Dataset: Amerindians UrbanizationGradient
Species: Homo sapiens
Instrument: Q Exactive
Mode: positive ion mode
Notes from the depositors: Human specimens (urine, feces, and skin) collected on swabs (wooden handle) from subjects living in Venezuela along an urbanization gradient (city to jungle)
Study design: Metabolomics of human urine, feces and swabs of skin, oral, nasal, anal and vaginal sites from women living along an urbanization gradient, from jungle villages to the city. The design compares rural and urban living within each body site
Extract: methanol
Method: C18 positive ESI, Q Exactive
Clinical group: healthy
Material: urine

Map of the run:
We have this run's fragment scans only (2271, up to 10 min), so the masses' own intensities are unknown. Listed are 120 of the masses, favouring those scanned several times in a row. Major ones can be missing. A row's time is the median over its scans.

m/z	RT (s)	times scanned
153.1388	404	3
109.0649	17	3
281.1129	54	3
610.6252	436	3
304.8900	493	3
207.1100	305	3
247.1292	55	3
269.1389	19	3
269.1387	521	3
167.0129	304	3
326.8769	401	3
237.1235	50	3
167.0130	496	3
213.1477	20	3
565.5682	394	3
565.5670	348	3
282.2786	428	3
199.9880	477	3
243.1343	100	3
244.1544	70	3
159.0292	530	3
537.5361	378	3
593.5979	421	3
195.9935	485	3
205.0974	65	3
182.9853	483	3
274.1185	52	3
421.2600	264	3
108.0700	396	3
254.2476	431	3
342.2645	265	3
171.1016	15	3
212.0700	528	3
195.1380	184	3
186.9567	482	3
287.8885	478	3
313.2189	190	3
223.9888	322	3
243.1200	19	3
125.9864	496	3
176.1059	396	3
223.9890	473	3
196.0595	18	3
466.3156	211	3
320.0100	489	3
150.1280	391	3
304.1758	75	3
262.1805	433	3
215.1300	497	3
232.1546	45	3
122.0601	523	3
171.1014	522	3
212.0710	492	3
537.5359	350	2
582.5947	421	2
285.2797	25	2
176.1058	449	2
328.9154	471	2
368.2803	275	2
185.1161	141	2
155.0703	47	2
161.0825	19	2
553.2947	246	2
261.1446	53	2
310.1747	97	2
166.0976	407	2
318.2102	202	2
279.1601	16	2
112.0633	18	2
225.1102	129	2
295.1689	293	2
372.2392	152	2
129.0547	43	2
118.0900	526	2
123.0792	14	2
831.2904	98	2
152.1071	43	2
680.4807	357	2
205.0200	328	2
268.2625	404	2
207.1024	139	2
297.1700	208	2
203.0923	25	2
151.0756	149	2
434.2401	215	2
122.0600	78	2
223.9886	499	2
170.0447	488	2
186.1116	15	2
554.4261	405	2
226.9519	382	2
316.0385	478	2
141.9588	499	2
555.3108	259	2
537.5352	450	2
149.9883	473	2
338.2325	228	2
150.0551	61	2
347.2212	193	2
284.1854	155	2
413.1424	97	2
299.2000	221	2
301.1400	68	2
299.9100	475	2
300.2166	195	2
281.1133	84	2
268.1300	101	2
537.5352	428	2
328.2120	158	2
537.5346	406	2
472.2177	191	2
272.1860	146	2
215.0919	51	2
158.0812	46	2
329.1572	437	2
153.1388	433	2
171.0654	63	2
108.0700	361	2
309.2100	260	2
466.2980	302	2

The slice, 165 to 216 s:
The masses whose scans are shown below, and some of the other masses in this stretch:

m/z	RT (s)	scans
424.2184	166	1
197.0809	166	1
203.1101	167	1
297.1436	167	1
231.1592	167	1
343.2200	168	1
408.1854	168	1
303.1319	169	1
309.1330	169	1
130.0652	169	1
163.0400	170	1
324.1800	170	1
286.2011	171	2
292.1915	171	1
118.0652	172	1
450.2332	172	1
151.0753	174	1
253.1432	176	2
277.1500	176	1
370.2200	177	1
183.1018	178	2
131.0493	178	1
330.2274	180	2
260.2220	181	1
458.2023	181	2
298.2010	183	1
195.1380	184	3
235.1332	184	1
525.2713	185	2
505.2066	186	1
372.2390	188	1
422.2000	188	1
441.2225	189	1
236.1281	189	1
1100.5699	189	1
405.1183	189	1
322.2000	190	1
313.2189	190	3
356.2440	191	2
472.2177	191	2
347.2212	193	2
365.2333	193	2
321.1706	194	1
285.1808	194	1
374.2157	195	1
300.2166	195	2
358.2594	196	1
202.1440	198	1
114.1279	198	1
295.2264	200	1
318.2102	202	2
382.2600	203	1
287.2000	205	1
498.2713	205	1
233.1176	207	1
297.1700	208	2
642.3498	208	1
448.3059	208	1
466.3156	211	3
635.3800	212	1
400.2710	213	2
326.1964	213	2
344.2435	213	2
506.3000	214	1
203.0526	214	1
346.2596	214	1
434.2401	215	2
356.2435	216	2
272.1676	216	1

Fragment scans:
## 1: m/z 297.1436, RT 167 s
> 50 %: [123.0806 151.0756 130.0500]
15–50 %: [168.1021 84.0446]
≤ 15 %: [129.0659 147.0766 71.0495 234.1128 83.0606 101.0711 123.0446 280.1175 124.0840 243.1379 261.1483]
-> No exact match. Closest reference: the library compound, NC(=O)CCC(NC(=O)CCc1ccccc1)C(=O)O ([M+H]+ 279.1339), shifted by +18.0106 (+H2O). That gives C14H21N2O5+. Probably water added: a hydrated form, or a less dehydrated ion of the same compound; the site is not known. The scaffold is a hypothesis.
Fragment ions: 83.0606: C4H7N2+; 84.0446: C4H6NO+; 101.0711: C4H9N2O+; 123.0806: C8H11O+; 129.0659: C5H9N2O2+; 130.0500: C5H8NO3+; 147.0766: C5H11N2O3+; 151.0756: C9H11O2+; 168.1021: C9H14NO2+; 280.1175: C14H18NO5+ loss of NH3

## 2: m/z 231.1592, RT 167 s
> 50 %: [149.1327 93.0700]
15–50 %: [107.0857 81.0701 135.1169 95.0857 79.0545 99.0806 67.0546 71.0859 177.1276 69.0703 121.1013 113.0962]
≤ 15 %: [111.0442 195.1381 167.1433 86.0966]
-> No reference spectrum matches. Formula: undetermined. Precursor loses 2 H2O to 195.1381, 3 H2O to 177.1276, CH2O2 + H2O to 167.1433. Low-mass fragments fit 167.1433 C11H19O+, 99.0806 C6H11O+, 95.0857 C7H11+, 86.0966 C5H12N+, 81.0701 C6H9+, 71.0859 C5H11+, 69.0703 C5H9+, 67.0546 C5H7+.

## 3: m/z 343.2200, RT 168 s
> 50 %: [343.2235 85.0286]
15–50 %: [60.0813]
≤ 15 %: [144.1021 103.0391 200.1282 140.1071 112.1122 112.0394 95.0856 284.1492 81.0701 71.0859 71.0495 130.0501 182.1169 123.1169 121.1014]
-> C17H31N2O5+; most likely C17H30N2O5 as [M+H]+. No structure assigned.
Fragment ions: 60.0813: C3H10N+; 85.0286: C4H5O2+; 103.0391: C4H7O3+; 112.0394: C5H6NO2+; 112.1122: C7H14N+; 140.1071: C8H14NO+; 144.1021: C7H14NO2+; 200.1282: C10H18NO3+; 343.2235: C17H31N2O5+ precursor

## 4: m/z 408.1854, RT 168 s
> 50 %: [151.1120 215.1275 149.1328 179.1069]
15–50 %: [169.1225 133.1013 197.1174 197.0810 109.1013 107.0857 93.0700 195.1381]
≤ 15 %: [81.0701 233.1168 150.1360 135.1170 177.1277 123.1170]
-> C17H30NO10+; most likely C17H26O10 as [M+NH4]+. No structure assigned.
Fragment ions: 81.0701: C6H9+; 93.0700: C7H9+; 107.0857: C8H11+; 109.1013: C8H13+; 123.1170: C9H15+; 133.1013: C10H13+; 135.1170: C10H15+; 149.1328: C11H17+; 151.1120: C10H15O+; 169.1225: C10H17O2+; 177.1277: C12H17O+; 179.1069: C11H15O2+; 195.1381: C12H19O2+; 197.0810: C10H13O4+; 197.1174: C11H17O3+; 215.1275: C11H19O4+; 233.1168: C14H17O3+

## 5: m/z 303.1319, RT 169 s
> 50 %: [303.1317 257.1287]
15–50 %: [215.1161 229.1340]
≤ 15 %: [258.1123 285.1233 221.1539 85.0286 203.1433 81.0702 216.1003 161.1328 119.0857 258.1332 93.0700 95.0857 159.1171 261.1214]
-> Composition C14H20N2NaO4+; not identified further. This ion alone may not settle the call.

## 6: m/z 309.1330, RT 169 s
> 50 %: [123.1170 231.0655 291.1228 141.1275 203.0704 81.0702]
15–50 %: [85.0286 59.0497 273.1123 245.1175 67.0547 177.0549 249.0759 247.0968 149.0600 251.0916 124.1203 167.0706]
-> Tentative composition C14H22NaO6+.
Fragment ions: 59.0497: C3H7O+; 67.0547: C5H7+; 81.0702: C6H9+; 85.0286: C4H5O2+; 123.1170: C9H15+; 141.1275: C9H17O+; 149.0600: C9H9O2+; 167.0706: C9H11O3+; 203.0704: C12H11O3+

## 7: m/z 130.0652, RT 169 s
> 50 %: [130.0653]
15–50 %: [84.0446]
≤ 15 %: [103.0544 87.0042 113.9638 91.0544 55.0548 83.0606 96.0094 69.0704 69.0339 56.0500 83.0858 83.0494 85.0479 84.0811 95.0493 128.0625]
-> Composition C9H8N+; not identified further. This scan alone may not settle the call.

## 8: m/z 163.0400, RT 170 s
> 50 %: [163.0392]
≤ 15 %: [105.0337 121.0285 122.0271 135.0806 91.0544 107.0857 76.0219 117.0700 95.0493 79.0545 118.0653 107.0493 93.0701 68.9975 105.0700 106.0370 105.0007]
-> C9H7O3+; most likely C9H6O3 as [M+H]+. No structure assigned.

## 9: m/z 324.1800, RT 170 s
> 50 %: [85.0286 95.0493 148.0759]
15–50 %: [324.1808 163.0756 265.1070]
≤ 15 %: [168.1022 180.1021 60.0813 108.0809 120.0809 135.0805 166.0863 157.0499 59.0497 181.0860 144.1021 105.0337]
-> C17H26NO5+; most likely C17H25NO5 as [M+H]+. No structure assigned. Likely class: Fatty Acyls.
Fragment ions: 59.0497: C3H7O+; 60.0813: C3H10N+; 85.0286: C4H5O2+; 95.0493: C6H7O+; 108.0809: C7H10N+; 120.0809: C8H10N+; 135.0805: C9H11O+; 144.1021: C7H14NO2+; 148.0759: C9H10NO+; 157.0499: C7H9O4+; 163.0756: C10H11O2+; 166.0863: C9H12NO2+; 168.1022: C9H14NO2+; 180.1021: C10H14NO2+; 181.0860: C10H13O3+; 265.1070: C14H17O5+ loss of C3H9N; 324.1808: C17H26NO5+ precursor

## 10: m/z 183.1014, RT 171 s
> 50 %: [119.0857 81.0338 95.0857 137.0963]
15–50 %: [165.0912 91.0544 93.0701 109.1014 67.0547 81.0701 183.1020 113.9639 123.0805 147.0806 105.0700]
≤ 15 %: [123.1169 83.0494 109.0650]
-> C10H15O3+; most likely C10H14O3 as [M+H]+. No structure assigned.
Fragment ions: 67.0547: C5H7+; 81.0338: C5H5O+; 81.0701: C6H9+; 83.0494: C5H7O+; 91.0544: C7H7+ loss of C3H8O3; 93.0701: C7H9+ loss of C3H6O3; 95.0857: C7H11+ loss of C3H4O3; 105.0700: C8H9+ loss of C2H6O3; 109.0650: C7H9O+ loss of C3H6O2; 109.1014: C8H13+ loss of C2H2O3; 119.0857: C9H11+ loss of CH2O2 + H2O; 123.0805: C8H11O+ loss of C2H4O2; 137.0963: C9H13O+ loss of CH2O2; 147.0806: C10H11O+ loss of 2 H2O; 165.0912: C10H13O2+ loss of H2O; 183.1020: C10H15O3+ precursor

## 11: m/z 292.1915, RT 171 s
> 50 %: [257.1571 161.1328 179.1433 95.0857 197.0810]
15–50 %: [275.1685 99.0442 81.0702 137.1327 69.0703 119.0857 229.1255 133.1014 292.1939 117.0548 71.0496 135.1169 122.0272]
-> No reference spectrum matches. Formula: undetermined. Low-mass fragments fit 161.1328 C12H17+, 137.1327 C10H17+, 135.1169 C10H15+, 133.1014 C10H13+, 119.0857 C9H11+, 117.0548 C5H9O3+, 99.0442 C5H7O2+, 95.0857 C7H11+, 81.0702 C6H9+, 71.0496 C4H7O+, 69.0703 C5H9+.

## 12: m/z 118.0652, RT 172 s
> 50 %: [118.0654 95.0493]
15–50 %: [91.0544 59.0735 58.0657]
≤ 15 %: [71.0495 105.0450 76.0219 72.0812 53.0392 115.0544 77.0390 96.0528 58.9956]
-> Composition C8H8N+; not identified further.

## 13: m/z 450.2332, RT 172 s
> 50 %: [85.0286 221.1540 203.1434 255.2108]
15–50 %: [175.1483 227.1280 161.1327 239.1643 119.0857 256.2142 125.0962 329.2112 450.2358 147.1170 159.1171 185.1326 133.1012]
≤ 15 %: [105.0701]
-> Tentative composition C20H36NO10+. This scan alone may not settle the call.
Fragment ions: 85.0286: C4H5O2+; 105.0701: C8H9+; 119.0857: C9H11+; 125.0962: C8H13O+; 133.1012: C10H13+; 147.1170: C11H15+; 159.1171: C12H15+; 161.1327: C12H17+; 175.1483: C13H19+; 185.1326: C14H17+; 203.1434: C14H19O+; 221.1540: C14H21O2+; 227.1280: C12H19O4+; 239.1643: C14H23O3+; 255.2108: C19H27+; 450.2358: C20H36NO10+ precursor

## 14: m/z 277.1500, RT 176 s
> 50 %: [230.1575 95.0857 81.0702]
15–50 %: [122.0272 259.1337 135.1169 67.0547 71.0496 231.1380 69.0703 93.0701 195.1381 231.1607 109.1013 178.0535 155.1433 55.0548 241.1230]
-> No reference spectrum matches. Formula: undetermined. Low-mass fragments fit 71.0496 C4H7O+, 69.0703 C5H9+, 67.0547 C5H7+, 55.0548 C4H7+.

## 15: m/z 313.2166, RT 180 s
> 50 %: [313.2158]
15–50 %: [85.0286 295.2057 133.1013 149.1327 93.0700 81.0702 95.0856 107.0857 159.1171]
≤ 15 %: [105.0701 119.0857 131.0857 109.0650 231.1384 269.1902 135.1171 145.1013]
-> Composition C21H29O2+; not identified further.
Fragment ions: 81.0702: C6H9+; 85.0286: C4H5O2+; 93.0700: C7H9+; 95.0856: C7H11+; 105.0701: C8H9+; 107.0857: C8H11+; 109.0650: C7H9O+; 119.0857: C9H11+; 131.0857: C10H11+; 133.1013: C10H13+; 135.1171: C10H15+; 145.1013: C11H13+; 149.1327: C11H17+; 159.1171: C12H15+; 231.1384: C15H19O2+ loss of C6H10; 269.1902: C19H25O+ loss of C2H4O; 295.2057: C21H27O+ loss of H2O; 313.2158: C21H29O2+ precursor

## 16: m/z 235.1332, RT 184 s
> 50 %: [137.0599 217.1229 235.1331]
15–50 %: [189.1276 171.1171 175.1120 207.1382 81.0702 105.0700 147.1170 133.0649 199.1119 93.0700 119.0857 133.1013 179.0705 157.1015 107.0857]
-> Level 3: related to the [M+H]+ ion of Terrecyclic Acid, C=C1C(=O)CC2C3CCC(C(=O)O)C12CC3(C)C, with -CH2 (-14.0157 Da). Formula C14H18O3, [M+H]+. Treat the relationship as a lead only.
Fragment ions: 81.0702: C6H9+; 93.0700: C7H9+; 105.0700: C8H9+; 107.0857: C8H11+; 119.0857: C9H11+; 133.0649: C9H9O+; 133.1013: C10H13+; 137.0599: C8H9O2+ loss of C6H10O; 147.1170: C11H15+ loss of C3H4O3; 157.1015: C12H13+ loss of C2H6O3; 171.1171: C13H15+ loss of CH2O2 + H2O; 175.1120: C12H15O+ loss of C2H4O2; 179.0705: C10H11O3+ loss of C4H8; 189.1276: C13H17O+ loss of CH2O2; 199.1119: C14H15O+ loss of 2 H2O; 207.1382: C13H19O2+ loss of CO; 217.1229: C14H17O2+ loss of H2O; 235.1331: C14H19O3+ precursor

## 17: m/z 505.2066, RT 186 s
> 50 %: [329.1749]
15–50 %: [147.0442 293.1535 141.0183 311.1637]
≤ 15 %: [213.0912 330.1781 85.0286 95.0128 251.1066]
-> C26H33O10+; most likely C26H32O10 as [M+H]+. No structure assigned.
Fragment ions: 141.0183: C6H5O4+; 147.0442: C9H7O2+; 213.0912: C14H13O2+; 293.1535: C20H21O2+; 311.1637: C20H23O3+; 329.1749: C20H25O4+

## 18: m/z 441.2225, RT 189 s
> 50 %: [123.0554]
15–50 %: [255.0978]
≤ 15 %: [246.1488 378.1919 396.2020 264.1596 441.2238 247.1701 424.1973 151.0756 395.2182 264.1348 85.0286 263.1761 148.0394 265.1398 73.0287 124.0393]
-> Composition C21H33N2O8+; not identified further.
Fragment ions: 123.0554: C6H7N2O+; 151.0756: C9H11O2+; 246.1488: C15H20NO2+; 247.1701: C16H23O2+; 255.0978: C11H15N2O5+; 264.1596: C15H22NO3+; 378.1919: C20H28NO6+ loss of CH5NO2; 395.2182: C20H31N2O6+ loss of CH2O2; 396.2020: C20H30NO7+ loss of CH3NO; 424.1973: C21H30NO8+ loss of NH3; 441.2238: C21H33N2O8+ precursor

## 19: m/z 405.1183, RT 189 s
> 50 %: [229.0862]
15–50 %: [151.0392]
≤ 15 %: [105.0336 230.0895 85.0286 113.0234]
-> C20H21O9+; most likely C20H20O9 as [M+H]+. No structure assigned.
Fragment ions: 105.0336: C7H5O+; 151.0392: C8H7O3+; 229.0862: C14H13O3+
Possible structures for C20H20O9 [M+H]+ (probability): COc1ccc(C(=O)c2ccccc2)c(OC2OC(C(=O)O)C(O)C(O)C2O)c1 (in silico), p=20%; other, p=80%

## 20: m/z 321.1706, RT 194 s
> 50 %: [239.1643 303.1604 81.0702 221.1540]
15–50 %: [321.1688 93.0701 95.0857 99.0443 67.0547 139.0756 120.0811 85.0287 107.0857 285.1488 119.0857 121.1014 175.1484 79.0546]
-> The ion is best explained as C18H25O5+.
Fragment ions: 67.0547: C5H7+; 79.0546: C6H7+; 81.0702: C6H9+; 85.0287: C4H5O2+; 93.0701: C7H9+; 95.0857: C7H11+; 99.0443: C5H7O2+; 107.0857: C8H11+; 119.0857: C9H11+; 121.1014: C9H13+; 139.0756: C8H11O2+; 175.1484: C13H19+; 221.1540: C14H21O2+; 239.1643: C14H23O3+ loss of C4H2O2; 285.1488: C18H21O3+ loss of 2 H2O; 303.1604: C18H23O4+ loss of H2O; 321.1688: C18H25O5+ precursor

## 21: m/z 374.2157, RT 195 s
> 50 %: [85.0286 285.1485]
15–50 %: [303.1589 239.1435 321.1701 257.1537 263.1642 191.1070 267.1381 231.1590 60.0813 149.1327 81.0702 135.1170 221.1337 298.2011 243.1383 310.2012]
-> Composition C18H32NO7+; not identified further.
Fragment ions: 81.0702: C6H9+; 85.0286: C4H5O2+; 135.1170: C10H15+; 149.1327: C11H17+; 191.1070: C12H15O2+; 231.1590: C12H23O4+; 239.1435: C17H19O+; 243.1383: C16H19O2+; 257.1537: C17H21O2+; 263.1642: C16H23O3+; 285.1485: C18H21O3+; 298.2011: C16H28NO4+ loss of C2H4O3; 303.1589: C18H23O4+; 310.2012: C17H28NO4+ loss of CH2O2 + H2O; 321.1701: C18H25O5+ loss of 2 H2O + NH3

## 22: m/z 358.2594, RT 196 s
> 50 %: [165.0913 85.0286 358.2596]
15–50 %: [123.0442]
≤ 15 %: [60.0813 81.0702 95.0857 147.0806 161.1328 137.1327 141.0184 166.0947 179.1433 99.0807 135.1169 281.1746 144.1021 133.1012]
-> Fragments are those of a acylcarnitine. Mass fits CAR 12:1;O, C19H35NO5, as [M+H]+. The places of the oxygens and of any double bond are not determined.
Fragment ions: 60.0813: C3H10N+; 81.0702: C6H9+; 85.0286: C4H5O2+; 95.0857: C7H11+; 99.0807: C6H11O+; 123.0442: C7H7O2+; 133.1012: C10H13+; 135.1169: C10H15+; 137.1327: C10H17+; 141.0184: C6H5O4+; 144.1021: C7H14NO2+; 147.0806: C10H11O+; 161.1328: C12H17+; 165.0913: C10H13O2+; 179.1433: C12H19O+; 281.1746: C16H25O4+; 358.2596: C19H36NO5+ precursor

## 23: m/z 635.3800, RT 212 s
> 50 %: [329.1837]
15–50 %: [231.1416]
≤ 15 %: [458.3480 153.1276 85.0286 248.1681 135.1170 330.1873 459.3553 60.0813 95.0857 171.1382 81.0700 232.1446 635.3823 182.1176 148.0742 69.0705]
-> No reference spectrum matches. Formula: undetermined. Low-mass fragments fit 153.1276 C10H17O+, 135.1170 C10H15+, 85.0286 C4H5O2+.

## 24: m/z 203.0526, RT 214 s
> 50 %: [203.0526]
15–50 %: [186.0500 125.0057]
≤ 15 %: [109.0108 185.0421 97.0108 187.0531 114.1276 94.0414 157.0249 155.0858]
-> Diphenylsulfoxide, C12H10OS, [M+H]+, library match (level 2). SMILES O=S(c1ccccc1)c1ccccc1. (Benzenoids > Benzene and substituted derivatives).
Fragment ions: 97.0108: C5H5S+; 109.0108: C6H5S+ loss of C6H6O; 125.0057: C6H5OS+ (piece *S(=O)c1ccccc1); 155.0858: C12H11+ loss of OS; 185.0421: C12H9S+ loss of H2O; 186.0500: C12H10S+•; 203.0526: C12H11OS+ precursor

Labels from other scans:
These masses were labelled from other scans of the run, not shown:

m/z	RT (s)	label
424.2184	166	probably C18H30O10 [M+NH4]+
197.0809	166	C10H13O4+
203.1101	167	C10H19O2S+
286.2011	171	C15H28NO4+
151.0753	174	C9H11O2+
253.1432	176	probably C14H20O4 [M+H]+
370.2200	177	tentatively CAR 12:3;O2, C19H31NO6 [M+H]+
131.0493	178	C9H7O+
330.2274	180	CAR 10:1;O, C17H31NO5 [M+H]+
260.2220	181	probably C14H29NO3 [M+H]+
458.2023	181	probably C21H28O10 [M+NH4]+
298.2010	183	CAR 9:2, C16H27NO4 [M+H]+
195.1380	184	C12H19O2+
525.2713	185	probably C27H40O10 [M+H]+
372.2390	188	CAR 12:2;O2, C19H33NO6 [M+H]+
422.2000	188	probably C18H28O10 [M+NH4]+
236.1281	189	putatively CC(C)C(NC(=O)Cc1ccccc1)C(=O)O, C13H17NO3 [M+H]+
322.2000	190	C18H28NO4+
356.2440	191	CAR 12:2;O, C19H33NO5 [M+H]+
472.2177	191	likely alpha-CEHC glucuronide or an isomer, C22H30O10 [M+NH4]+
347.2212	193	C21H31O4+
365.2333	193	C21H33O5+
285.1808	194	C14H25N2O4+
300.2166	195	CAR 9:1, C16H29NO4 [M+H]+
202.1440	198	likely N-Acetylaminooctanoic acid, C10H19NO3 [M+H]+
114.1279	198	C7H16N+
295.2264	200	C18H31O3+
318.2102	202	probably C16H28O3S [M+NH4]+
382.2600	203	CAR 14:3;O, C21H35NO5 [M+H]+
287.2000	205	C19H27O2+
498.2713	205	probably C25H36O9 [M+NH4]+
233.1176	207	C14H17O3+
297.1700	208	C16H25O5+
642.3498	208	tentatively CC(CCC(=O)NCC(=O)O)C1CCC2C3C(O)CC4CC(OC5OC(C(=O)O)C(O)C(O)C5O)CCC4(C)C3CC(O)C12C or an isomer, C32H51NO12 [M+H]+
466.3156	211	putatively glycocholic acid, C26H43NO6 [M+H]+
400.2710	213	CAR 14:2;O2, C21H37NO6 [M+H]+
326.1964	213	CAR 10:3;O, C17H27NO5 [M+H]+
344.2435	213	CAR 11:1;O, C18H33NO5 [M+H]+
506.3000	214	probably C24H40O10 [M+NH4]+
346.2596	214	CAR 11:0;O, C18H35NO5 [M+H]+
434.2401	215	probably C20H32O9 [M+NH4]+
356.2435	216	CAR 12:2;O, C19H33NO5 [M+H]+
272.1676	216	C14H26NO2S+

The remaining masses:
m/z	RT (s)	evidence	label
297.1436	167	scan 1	C14H21N2O5+
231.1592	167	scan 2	unlabelled
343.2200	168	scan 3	probably C17H30N2O5 [M+H]+
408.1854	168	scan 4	probably C17H26O10 [M+NH4]+
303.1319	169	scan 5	probably C14H20N2NaO4+
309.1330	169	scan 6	tentatively C14H22NaO6+
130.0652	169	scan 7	probably C9H8N+
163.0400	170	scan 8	probably C9H6O3 [M+H]+
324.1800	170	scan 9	probably C17H25NO5 [M+H]+
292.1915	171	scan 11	unlabelled
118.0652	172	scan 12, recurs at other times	probably C8H8N+ (perhaps background, or a peak's tail)
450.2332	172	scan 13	tentatively C20H36NO10+
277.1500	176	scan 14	unlabelled
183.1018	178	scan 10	probably C10H14O3 [M+H]+
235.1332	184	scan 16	probably C14H18O3 [M+H]+
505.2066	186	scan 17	probably C26H32O10 [M+H]+
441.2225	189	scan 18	C21H33N2O8+
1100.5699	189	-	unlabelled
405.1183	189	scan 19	probably C20H20O9 [M+H]+
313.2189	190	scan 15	C21H29O2+
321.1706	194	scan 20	C18H25O5+
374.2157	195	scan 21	C18H32NO7+
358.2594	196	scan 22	CAR 12:1;O, C19H35NO5 [M+H]+
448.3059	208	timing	probably [M+H-H2O]+ of the molecule that gives 466.3156 (putatively glycocholic acid)
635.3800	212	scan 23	unlabelled
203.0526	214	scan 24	putatively Diphenylsulfoxide, C12H10OS [M+H]+, usually a lab contaminant

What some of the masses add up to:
- At 211 s, 2 masses probably come from one molecule, putatively glycocholic acid (C26H43NO6): 466.3156 [M+H]+ and 448.3059 [M+H-H2O]+.